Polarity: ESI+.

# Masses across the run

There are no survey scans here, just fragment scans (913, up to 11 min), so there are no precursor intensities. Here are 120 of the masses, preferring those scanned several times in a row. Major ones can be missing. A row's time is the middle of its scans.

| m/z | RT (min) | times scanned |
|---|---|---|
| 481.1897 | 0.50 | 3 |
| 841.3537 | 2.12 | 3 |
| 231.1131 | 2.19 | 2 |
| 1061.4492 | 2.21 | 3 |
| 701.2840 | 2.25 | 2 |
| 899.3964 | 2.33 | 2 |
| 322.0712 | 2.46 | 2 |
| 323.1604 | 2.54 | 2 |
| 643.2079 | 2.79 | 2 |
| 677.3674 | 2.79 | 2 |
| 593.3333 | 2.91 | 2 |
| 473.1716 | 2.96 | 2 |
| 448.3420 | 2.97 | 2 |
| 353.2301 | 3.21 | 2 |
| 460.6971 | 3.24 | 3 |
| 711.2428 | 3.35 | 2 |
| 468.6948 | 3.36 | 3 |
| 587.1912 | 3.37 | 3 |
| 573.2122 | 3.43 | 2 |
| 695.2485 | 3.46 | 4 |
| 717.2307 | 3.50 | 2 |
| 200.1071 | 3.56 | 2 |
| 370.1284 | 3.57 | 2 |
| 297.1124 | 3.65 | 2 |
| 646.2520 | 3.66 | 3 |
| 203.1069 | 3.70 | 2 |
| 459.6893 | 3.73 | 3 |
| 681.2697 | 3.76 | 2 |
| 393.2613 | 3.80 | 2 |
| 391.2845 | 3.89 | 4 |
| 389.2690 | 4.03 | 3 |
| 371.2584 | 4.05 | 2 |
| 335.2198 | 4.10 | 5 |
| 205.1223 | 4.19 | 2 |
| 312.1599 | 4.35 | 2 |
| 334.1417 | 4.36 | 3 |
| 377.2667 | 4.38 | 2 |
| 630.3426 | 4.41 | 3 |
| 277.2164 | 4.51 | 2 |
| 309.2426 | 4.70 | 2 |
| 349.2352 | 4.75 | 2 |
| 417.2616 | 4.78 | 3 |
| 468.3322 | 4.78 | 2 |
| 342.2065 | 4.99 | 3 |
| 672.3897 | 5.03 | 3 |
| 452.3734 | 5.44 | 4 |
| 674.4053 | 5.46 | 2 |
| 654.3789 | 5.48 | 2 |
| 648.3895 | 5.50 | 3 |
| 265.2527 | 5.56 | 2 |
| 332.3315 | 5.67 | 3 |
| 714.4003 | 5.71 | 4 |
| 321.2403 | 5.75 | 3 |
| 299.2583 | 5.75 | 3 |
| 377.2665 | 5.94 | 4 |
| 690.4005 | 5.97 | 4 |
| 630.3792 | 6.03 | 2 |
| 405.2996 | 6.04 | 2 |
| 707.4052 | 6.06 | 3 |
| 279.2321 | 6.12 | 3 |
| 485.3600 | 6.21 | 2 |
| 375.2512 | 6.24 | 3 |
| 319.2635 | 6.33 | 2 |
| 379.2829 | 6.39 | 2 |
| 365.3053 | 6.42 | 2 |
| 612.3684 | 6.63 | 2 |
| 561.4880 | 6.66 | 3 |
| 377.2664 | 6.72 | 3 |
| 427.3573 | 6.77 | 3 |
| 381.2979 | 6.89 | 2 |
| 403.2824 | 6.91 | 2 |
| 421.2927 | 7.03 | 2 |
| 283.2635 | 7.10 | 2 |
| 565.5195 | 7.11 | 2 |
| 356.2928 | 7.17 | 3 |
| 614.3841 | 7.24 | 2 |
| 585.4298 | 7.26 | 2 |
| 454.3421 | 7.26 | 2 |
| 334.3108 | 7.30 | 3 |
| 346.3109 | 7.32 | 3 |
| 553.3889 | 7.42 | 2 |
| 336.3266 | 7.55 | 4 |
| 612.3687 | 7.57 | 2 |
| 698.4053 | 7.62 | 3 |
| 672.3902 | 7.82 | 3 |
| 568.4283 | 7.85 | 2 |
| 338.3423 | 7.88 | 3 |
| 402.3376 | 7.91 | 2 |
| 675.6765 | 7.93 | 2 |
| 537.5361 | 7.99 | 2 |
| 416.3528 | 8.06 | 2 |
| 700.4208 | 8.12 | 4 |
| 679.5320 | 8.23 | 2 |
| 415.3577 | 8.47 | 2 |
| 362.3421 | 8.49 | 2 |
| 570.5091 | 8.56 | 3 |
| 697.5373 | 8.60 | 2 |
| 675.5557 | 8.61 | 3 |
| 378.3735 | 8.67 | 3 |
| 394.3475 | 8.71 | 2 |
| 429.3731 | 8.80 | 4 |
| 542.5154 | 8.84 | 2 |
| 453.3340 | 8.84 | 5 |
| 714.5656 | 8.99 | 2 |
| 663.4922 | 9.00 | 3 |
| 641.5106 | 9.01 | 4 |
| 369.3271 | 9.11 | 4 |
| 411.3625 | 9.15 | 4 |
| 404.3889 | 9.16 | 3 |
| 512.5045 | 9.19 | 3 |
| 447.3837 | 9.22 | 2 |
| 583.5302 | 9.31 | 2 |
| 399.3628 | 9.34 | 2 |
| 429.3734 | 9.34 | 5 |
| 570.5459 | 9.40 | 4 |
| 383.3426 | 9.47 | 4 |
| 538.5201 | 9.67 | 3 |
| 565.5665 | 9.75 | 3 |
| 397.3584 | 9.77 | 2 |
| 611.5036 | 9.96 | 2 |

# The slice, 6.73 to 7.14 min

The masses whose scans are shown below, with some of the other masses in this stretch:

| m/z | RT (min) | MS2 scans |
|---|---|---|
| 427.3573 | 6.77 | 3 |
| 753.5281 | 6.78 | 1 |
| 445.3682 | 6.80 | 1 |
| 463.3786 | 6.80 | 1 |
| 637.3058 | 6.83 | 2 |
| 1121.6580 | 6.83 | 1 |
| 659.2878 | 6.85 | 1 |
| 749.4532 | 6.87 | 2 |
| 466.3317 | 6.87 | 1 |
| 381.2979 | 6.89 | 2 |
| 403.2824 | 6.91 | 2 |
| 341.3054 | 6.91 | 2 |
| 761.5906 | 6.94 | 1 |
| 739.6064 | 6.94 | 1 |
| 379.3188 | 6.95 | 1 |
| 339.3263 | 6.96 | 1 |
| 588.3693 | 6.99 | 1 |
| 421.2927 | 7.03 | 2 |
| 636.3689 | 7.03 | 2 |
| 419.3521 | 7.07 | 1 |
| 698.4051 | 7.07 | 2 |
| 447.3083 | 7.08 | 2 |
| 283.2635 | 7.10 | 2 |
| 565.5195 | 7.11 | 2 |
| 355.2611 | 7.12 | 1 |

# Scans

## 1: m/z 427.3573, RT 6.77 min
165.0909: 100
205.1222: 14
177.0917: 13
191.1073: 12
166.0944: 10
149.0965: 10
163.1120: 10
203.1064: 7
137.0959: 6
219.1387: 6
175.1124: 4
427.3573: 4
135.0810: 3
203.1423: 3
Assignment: Composition C29H47O2+; not identified further. Class: Prenol lipids.
Peaks: m/z 427.3573 precursor; m/z 219.1387 C14H19O2+; m/z 205.1222 C13H17O2+; m/z 203.1064 C13H15O2+; m/z 191.1073 C12H15O2+; m/z 177.0917 C11H13O2+; m/z 175.1124 C12H15O+; m/z 165.0909 C10H13O2+; m/z 163.1120 C11H15O+; m/z 149.0965 C10H13O+; m/z 137.0959 C9H13O+

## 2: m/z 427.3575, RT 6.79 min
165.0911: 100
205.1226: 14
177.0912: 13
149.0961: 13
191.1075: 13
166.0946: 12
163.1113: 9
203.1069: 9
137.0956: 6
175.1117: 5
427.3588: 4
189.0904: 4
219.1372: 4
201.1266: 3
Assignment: Composition C29H47O2+; not identified further. Class: Prenol lipids.
Peaks: m/z 427.3588 precursor; m/z 205.1226 C13H17O2+; m/z 203.1069 C13H15O2+; m/z 191.1075 C12H15O2+; m/z 177.0912 C11H13O2+; m/z 175.1117 C12H15O+; m/z 165.0911 C10H13O2+; m/z 163.1113 C11H15O+; m/z 149.0961 C10H13O+; m/z 137.0956 C9H13O+
Chance of each structure for C29H46O2 [M+H]+: 48% CC(C)=CCCC(C)=CCCC(C)CCCC1(C)CCc2c(C)c(O)c(C)c(C)c2O1; 52% none of these

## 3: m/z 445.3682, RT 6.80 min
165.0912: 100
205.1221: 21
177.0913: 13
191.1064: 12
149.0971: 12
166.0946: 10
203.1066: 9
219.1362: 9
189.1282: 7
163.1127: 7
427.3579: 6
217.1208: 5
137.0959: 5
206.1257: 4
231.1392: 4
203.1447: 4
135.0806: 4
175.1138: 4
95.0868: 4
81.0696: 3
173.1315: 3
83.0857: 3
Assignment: Composition C29H49O3+; not identified further. Class: Prenol lipids.
Peaks: m/z 427.3579 C29H47O2+; m/z 231.1392 C15H19O2+; m/z 205.1221 C13H17O2+; m/z 203.1066 C13H15O2+; m/z 191.1064 C12H15O2+; m/z 189.1282 C13H17O+; m/z 177.0913 C11H13O2+; m/z 165.0912 C10H13O2+; m/z 163.1127 C11H15O+; m/z 149.0971 C10H13O+; m/z 137.0959 C9H13O+; m/z 135.0806 C9H11O+
Chance of each structure for C29H48O3 [M+H]+: 7% Cc1c(C)c2c(c(C)c1O)CC(=O)C(C)(CCCC(C)CCCC(C)CCCC(C)C)O2; 5% Cc1c(C)c2c(c(C)c1O)CCC(C)(CCCC(C)CCCC(C)CCCC(C)C=O)O2 (in silico); 88% none of these

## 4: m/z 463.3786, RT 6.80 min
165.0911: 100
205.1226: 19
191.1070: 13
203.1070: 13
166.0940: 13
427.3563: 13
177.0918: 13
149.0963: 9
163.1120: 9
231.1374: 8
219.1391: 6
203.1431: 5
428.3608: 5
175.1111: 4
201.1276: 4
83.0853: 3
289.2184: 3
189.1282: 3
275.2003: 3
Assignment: Likely formula C29H50O4 ([M+H]+, ion C29H51O4+).
Peaks: m/z 427.3563 C29H47O2+; m/z 231.1374 C15H19O2+; m/z 219.1391 C14H19O2+; m/z 205.1226 C13H17O2+; m/z 203.1431 C14H19O+; m/z 203.1070 C13H15O2+; m/z 191.1070 C12H15O2+; m/z 177.0918 C11H13O2+; m/z 175.1111 C12H15O+; m/z 165.0911 C10H13O2+; m/z 163.1120 C11H15O+; m/z 149.0963 C10H13O+
Chance of each structure for C29H50O4 [M+H]+: 22% Cc1c(C)c2c(c(C)c1O)CCC(C)(CCCC(C)CCCC(C)(O)CCCC(C)(C)O)O2; 5% Cc1c(C)c2c(c(C)c1O)CCC(C)(CCCC(C)CC(O)CC(C)CCCC(C)(C)O)O2; 4% CC1=C(C)C(=O)C(CCC(C)(O)CCCC(C)CCCC(C)CCCC(C)CO)=C(C)C1=O; 69% none of these

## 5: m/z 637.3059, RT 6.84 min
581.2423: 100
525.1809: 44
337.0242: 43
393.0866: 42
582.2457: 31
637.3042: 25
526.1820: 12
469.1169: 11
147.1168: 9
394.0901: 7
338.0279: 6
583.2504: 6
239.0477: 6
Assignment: Ion formula probably C33H51O8P2+.
Peaks: m/z 637.3042 precursor; m/z 581.2423 C29H43O8P2+; m/z 525.1809 C25H35O8P2+; m/z 469.1169 C21H27O8P2+; m/z 393.0866 C15H23O8P2+; m/z 337.0242 C11H15O8P2+; m/z 239.0477 C11H12O4P+; m/z 147.1168 C11H15+
Chance of each structure for C33H50O8P2 [M+H]+: 47% CC(C)(C)c1ccc(OP2(=O)OCC3(CO2)COP(=O)(Oc2ccc(C(C)(C)C)cc2C(C)(C)C)OC3)c(C(C)(C)C)c1; 53% none of these

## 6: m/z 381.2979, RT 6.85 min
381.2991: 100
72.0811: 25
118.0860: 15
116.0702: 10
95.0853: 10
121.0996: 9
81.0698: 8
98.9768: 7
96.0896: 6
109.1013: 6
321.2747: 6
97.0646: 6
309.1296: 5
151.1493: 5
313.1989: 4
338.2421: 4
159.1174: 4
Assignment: Composition C21H42NaO4+; not identified further. Another ion of the same compound would help confirm this.

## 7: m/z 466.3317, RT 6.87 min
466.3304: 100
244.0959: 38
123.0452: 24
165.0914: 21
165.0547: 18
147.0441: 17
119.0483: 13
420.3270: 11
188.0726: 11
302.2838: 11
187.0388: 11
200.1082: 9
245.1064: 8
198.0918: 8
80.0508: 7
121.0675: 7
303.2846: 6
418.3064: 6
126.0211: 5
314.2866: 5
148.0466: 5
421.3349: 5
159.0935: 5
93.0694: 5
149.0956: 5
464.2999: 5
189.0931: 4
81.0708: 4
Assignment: Neutral losses: CH2O2 to 420.3270. Small ions: 165.0914 C10H13O2+.

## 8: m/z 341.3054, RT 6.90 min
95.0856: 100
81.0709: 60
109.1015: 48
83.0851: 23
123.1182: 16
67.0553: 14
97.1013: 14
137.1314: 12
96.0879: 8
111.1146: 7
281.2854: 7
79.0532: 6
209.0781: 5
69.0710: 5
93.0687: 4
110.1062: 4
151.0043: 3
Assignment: Composition C21H41O3+; not identified further. This scan alone may not settle the call.
Peaks: m/z 109.1015 C8H13+; m/z 97.1013 C7H13+; m/z 95.0856 C7H11+; m/z 83.0851 C6H11+; m/z 81.0709 C6H9+; m/z 67.0553 C5H7+

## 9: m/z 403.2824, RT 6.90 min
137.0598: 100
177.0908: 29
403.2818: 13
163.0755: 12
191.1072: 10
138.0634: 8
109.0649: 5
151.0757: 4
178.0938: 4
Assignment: Small ions: 109.0649 C7H9O+. Formula candidates: C23H40NaO4+, score 0.12.

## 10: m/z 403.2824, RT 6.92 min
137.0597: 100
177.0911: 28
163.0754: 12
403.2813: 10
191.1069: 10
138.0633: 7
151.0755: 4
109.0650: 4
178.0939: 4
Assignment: Formula candidates: C23H40NaO4+, score 0.20.

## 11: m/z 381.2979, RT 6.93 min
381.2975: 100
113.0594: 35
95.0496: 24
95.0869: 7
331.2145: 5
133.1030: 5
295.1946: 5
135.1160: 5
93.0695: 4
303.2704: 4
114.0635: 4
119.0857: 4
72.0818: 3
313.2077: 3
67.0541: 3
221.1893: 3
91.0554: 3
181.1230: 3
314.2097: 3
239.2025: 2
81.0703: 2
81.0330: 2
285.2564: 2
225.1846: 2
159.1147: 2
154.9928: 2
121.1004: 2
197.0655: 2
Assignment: Likely formula C21H42O4 ([M+Na]+, ion C21H42NaO4+). Class: Fatty Acyls. Another ion of the same compound would help confirm this.
Peaks: m/z 381.2975 precursor; m/z 225.1846 C14H25O2+; m/z 181.1230 C11H17O2+; m/z 121.1004 C9H13+; m/z 119.0857 C9H11+; m/z 113.0594 C6H9O2+; m/z 95.0496 C6H7O+; m/z 93.0695 C7H9+; m/z 81.0703 C6H9+; m/z 81.0330 C5H5O+; m/z 67.0541 C5H7+

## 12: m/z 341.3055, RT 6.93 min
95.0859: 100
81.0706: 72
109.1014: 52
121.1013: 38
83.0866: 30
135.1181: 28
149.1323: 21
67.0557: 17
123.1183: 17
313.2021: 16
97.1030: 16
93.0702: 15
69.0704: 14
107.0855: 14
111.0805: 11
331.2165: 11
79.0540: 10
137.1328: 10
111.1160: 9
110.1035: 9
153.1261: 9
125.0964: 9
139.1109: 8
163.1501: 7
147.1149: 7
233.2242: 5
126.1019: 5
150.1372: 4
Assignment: Comes out with scan 11, and the two masses fit one molecule, C21H42O4, as [M+Na]+ there and [M+H-H2O]+ here. That would make the ion C21H41O3+.
Peaks: m/z 149.1323 C11H17+; m/z 139.1109 C9H15O+; m/z 137.1328 C10H17+; m/z 125.0964 C8H13O+; m/z 121.1013 C9H13+; m/z 111.0805 C7H11O+; m/z 109.1014 C8H13+; m/z 107.0855 C8H11+; m/z 95.0859 C7H11+; m/z 93.0702 C7H9+; m/z 83.0866 C6H11+; m/z 81.0706 C6H9+; m/z 79.0540 C6H7+; m/z 69.0704 C5H9+

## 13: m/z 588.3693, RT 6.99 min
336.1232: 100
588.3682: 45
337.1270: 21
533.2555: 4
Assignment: Formula candidates: C37H50NO5+, score 0.36.

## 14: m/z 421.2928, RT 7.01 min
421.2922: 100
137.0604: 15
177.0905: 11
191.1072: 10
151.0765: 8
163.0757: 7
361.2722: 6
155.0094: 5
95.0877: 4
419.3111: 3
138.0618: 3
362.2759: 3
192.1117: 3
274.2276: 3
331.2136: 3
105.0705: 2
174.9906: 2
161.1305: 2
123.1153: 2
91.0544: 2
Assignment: Neutral losses: C2H4O2 to 361.2722. Small ions: 105.0705 C8H9+, 91.0544 C7H7+.

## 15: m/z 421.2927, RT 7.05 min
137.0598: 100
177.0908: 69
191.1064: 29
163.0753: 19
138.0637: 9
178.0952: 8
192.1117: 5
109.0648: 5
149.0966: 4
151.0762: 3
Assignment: Formula candidates: C23H42NaO5+, score 0.11.

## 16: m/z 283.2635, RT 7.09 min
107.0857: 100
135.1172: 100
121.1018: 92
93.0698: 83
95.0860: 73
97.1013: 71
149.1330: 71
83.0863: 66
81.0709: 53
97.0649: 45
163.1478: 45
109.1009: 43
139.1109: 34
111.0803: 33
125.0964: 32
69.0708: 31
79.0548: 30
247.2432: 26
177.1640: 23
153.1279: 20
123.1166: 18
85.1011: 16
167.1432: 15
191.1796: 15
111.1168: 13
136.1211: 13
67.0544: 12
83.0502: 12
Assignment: Likely formula C18H34O2 ([M+H]+, ion C18H35O2+).
Peaks: m/z 247.2432 C18H31+; m/z 167.1432 C11H19O+; m/z 153.1279 C10H17O+; m/z 149.1330 C11H17+; m/z 135.1172 C10H15+; m/z 125.0964 C8H13O+; m/z 123.1166 C9H15+; m/z 121.1018 C9H13+; m/z 111.1168 C8H15+; m/z 111.0803 C7H11O+; m/z 109.1009 C8H13+; m/z 107.0857 C8H11+; m/z 97.1013 C7H13+; m/z 97.0649 C6H9O+; m/z 95.0860 C7H11+; m/z 93.0698 C7H9+; m/z 85.1011 C6H13+; m/z 83.0863 C6H11+; m/z 83.0502 C5H7O+; m/z 81.0709 C6H9+; m/z 79.0548 C6H7+; m/z 69.0708 C5H9+; m/z 67.0544 C5H7+

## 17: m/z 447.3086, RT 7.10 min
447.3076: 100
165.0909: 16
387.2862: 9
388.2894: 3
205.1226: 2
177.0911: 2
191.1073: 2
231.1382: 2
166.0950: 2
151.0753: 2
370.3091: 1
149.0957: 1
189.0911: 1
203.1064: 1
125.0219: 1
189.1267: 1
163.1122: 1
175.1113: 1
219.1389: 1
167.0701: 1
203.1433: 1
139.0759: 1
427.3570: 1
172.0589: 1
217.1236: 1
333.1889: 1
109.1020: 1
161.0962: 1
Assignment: Ion formula probably C25H44NaO5+.
Peaks: m/z 447.3076 precursor; m/z 387.2862 C23H40NaO3+; m/z 231.1382 C15H19O2+; m/z 219.1389 C14H19O2+; m/z 205.1226 C13H17O2+; m/z 203.1433 C14H19O+; m/z 203.1064 C13H15O2+; m/z 191.1073 C12H15O2+; m/z 189.1267 C13H17O+; m/z 189.0911 C12H13O2+; m/z 177.0911 C11H13O2+; m/z 175.1113 C12H15O+; m/z 167.0701 C9H11O3+; m/z 165.0909 C10H13O2+; m/z 163.1122 C11H15O+; m/z 161.0962 C11H13O+; m/z 151.0753 C9H11O2+; m/z 149.0957 C10H13O+; m/z 139.0759 C8H11O2+; m/z 125.0219 C4H6NaO3+; m/z 109.1020 C8H13+

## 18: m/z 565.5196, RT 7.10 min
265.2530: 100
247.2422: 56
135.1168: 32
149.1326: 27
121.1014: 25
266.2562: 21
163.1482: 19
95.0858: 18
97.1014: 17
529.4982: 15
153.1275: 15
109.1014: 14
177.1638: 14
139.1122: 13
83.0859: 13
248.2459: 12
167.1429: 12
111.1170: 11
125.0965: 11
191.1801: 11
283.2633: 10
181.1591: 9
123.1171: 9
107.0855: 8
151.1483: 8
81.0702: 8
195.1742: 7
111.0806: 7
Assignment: Appears at about the same time as scan 16, and together they fit one molecule, C18H34O2, as [M+H]+ there and [2M+H]+ here. The ion is then C36H69O4+.
Peaks: m/z 529.4982 C36H65O2+; m/z 283.2633 C18H35O2+; m/z 265.2530 C18H33O+; m/z 247.2422 C18H31+; m/z 195.1742 C13H23O+; m/z 191.1801 C14H23+; m/z 181.1591 C12H21O+; m/z 177.1638 C13H21+; m/z 167.1429 C11H19O+; m/z 163.1482 C12H19+; m/z 153.1275 C10H17O+; m/z 151.1483 C11H19+; m/z 149.1326 C11H17+; m/z 139.1122 C9H15O+; m/z 135.1168 C10H15+; m/z 125.0965 C8H13O+; m/z 123.1171 C9H15+; m/z 121.1014 C9H13+; m/z 111.1170 C8H15+; m/z 111.0806 C7H11O+; m/z 109.1014 C8H13+; m/z 107.0855 C8H11+; m/z 97.1014 C7H13+; m/z 95.0858 C7H11+; m/z 83.0859 C6H11+; m/z 81.0702 C6H9+

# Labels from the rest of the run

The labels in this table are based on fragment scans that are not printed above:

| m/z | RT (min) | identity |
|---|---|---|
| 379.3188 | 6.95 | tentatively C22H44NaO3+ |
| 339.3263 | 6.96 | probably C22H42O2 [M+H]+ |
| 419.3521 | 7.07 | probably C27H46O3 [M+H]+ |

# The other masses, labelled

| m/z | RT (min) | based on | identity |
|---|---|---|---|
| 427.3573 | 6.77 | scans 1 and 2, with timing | probably [M+H-2H2O]+ of the molecule that gives 463.3786 (C29H50O4) |
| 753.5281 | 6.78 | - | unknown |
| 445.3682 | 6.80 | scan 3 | C29H49O3+ |
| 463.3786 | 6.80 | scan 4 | probably C29H50O4 [M+H]+ |
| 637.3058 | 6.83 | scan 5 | tentatively C33H51O8P2+ |
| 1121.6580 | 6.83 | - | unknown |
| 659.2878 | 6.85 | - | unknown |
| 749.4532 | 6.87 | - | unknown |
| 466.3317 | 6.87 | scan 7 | unknown |
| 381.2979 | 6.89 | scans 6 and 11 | probably C21H42O4 [M+Na]+ |
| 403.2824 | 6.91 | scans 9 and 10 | unknown |
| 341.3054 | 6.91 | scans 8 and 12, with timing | probably [M+H-H2O]+ of the molecule that gives 381.2979 (C21H42O4) |
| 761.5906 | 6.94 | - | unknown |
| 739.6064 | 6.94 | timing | probably [2M+Na]+ of the molecule that gives 381.2979 (C21H42O4) |
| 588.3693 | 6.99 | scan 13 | unknown |
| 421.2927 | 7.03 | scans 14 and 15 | unknown |
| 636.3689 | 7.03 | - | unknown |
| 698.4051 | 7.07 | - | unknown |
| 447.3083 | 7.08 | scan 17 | tentatively C25H44NaO5+ |
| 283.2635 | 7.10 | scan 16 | probably C18H34O2 [M+H]+ |
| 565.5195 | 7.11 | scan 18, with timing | probably [2M+H]+ of the molecule that gives 283.2635 (C18H34O2) |
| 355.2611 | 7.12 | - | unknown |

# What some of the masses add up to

- At 6.80 min, 2 masses probably come from one molecule, C29H50O4: 463.3786 [M+H]+ and 427.3573 [M+H-2H2O]+.
- At 6.89 min, 3 masses probably come from one molecule, C21H42O4: 381.2979 [M+Na]+, 341.3054 [M+H-H2O]+ and 739.6064 [2M+Na]+.
- At 7.10 min, 2 masses probably come from one molecule, C18H34O2: 283.2635 [M+H]+ and 565.5195 [2M+H]+.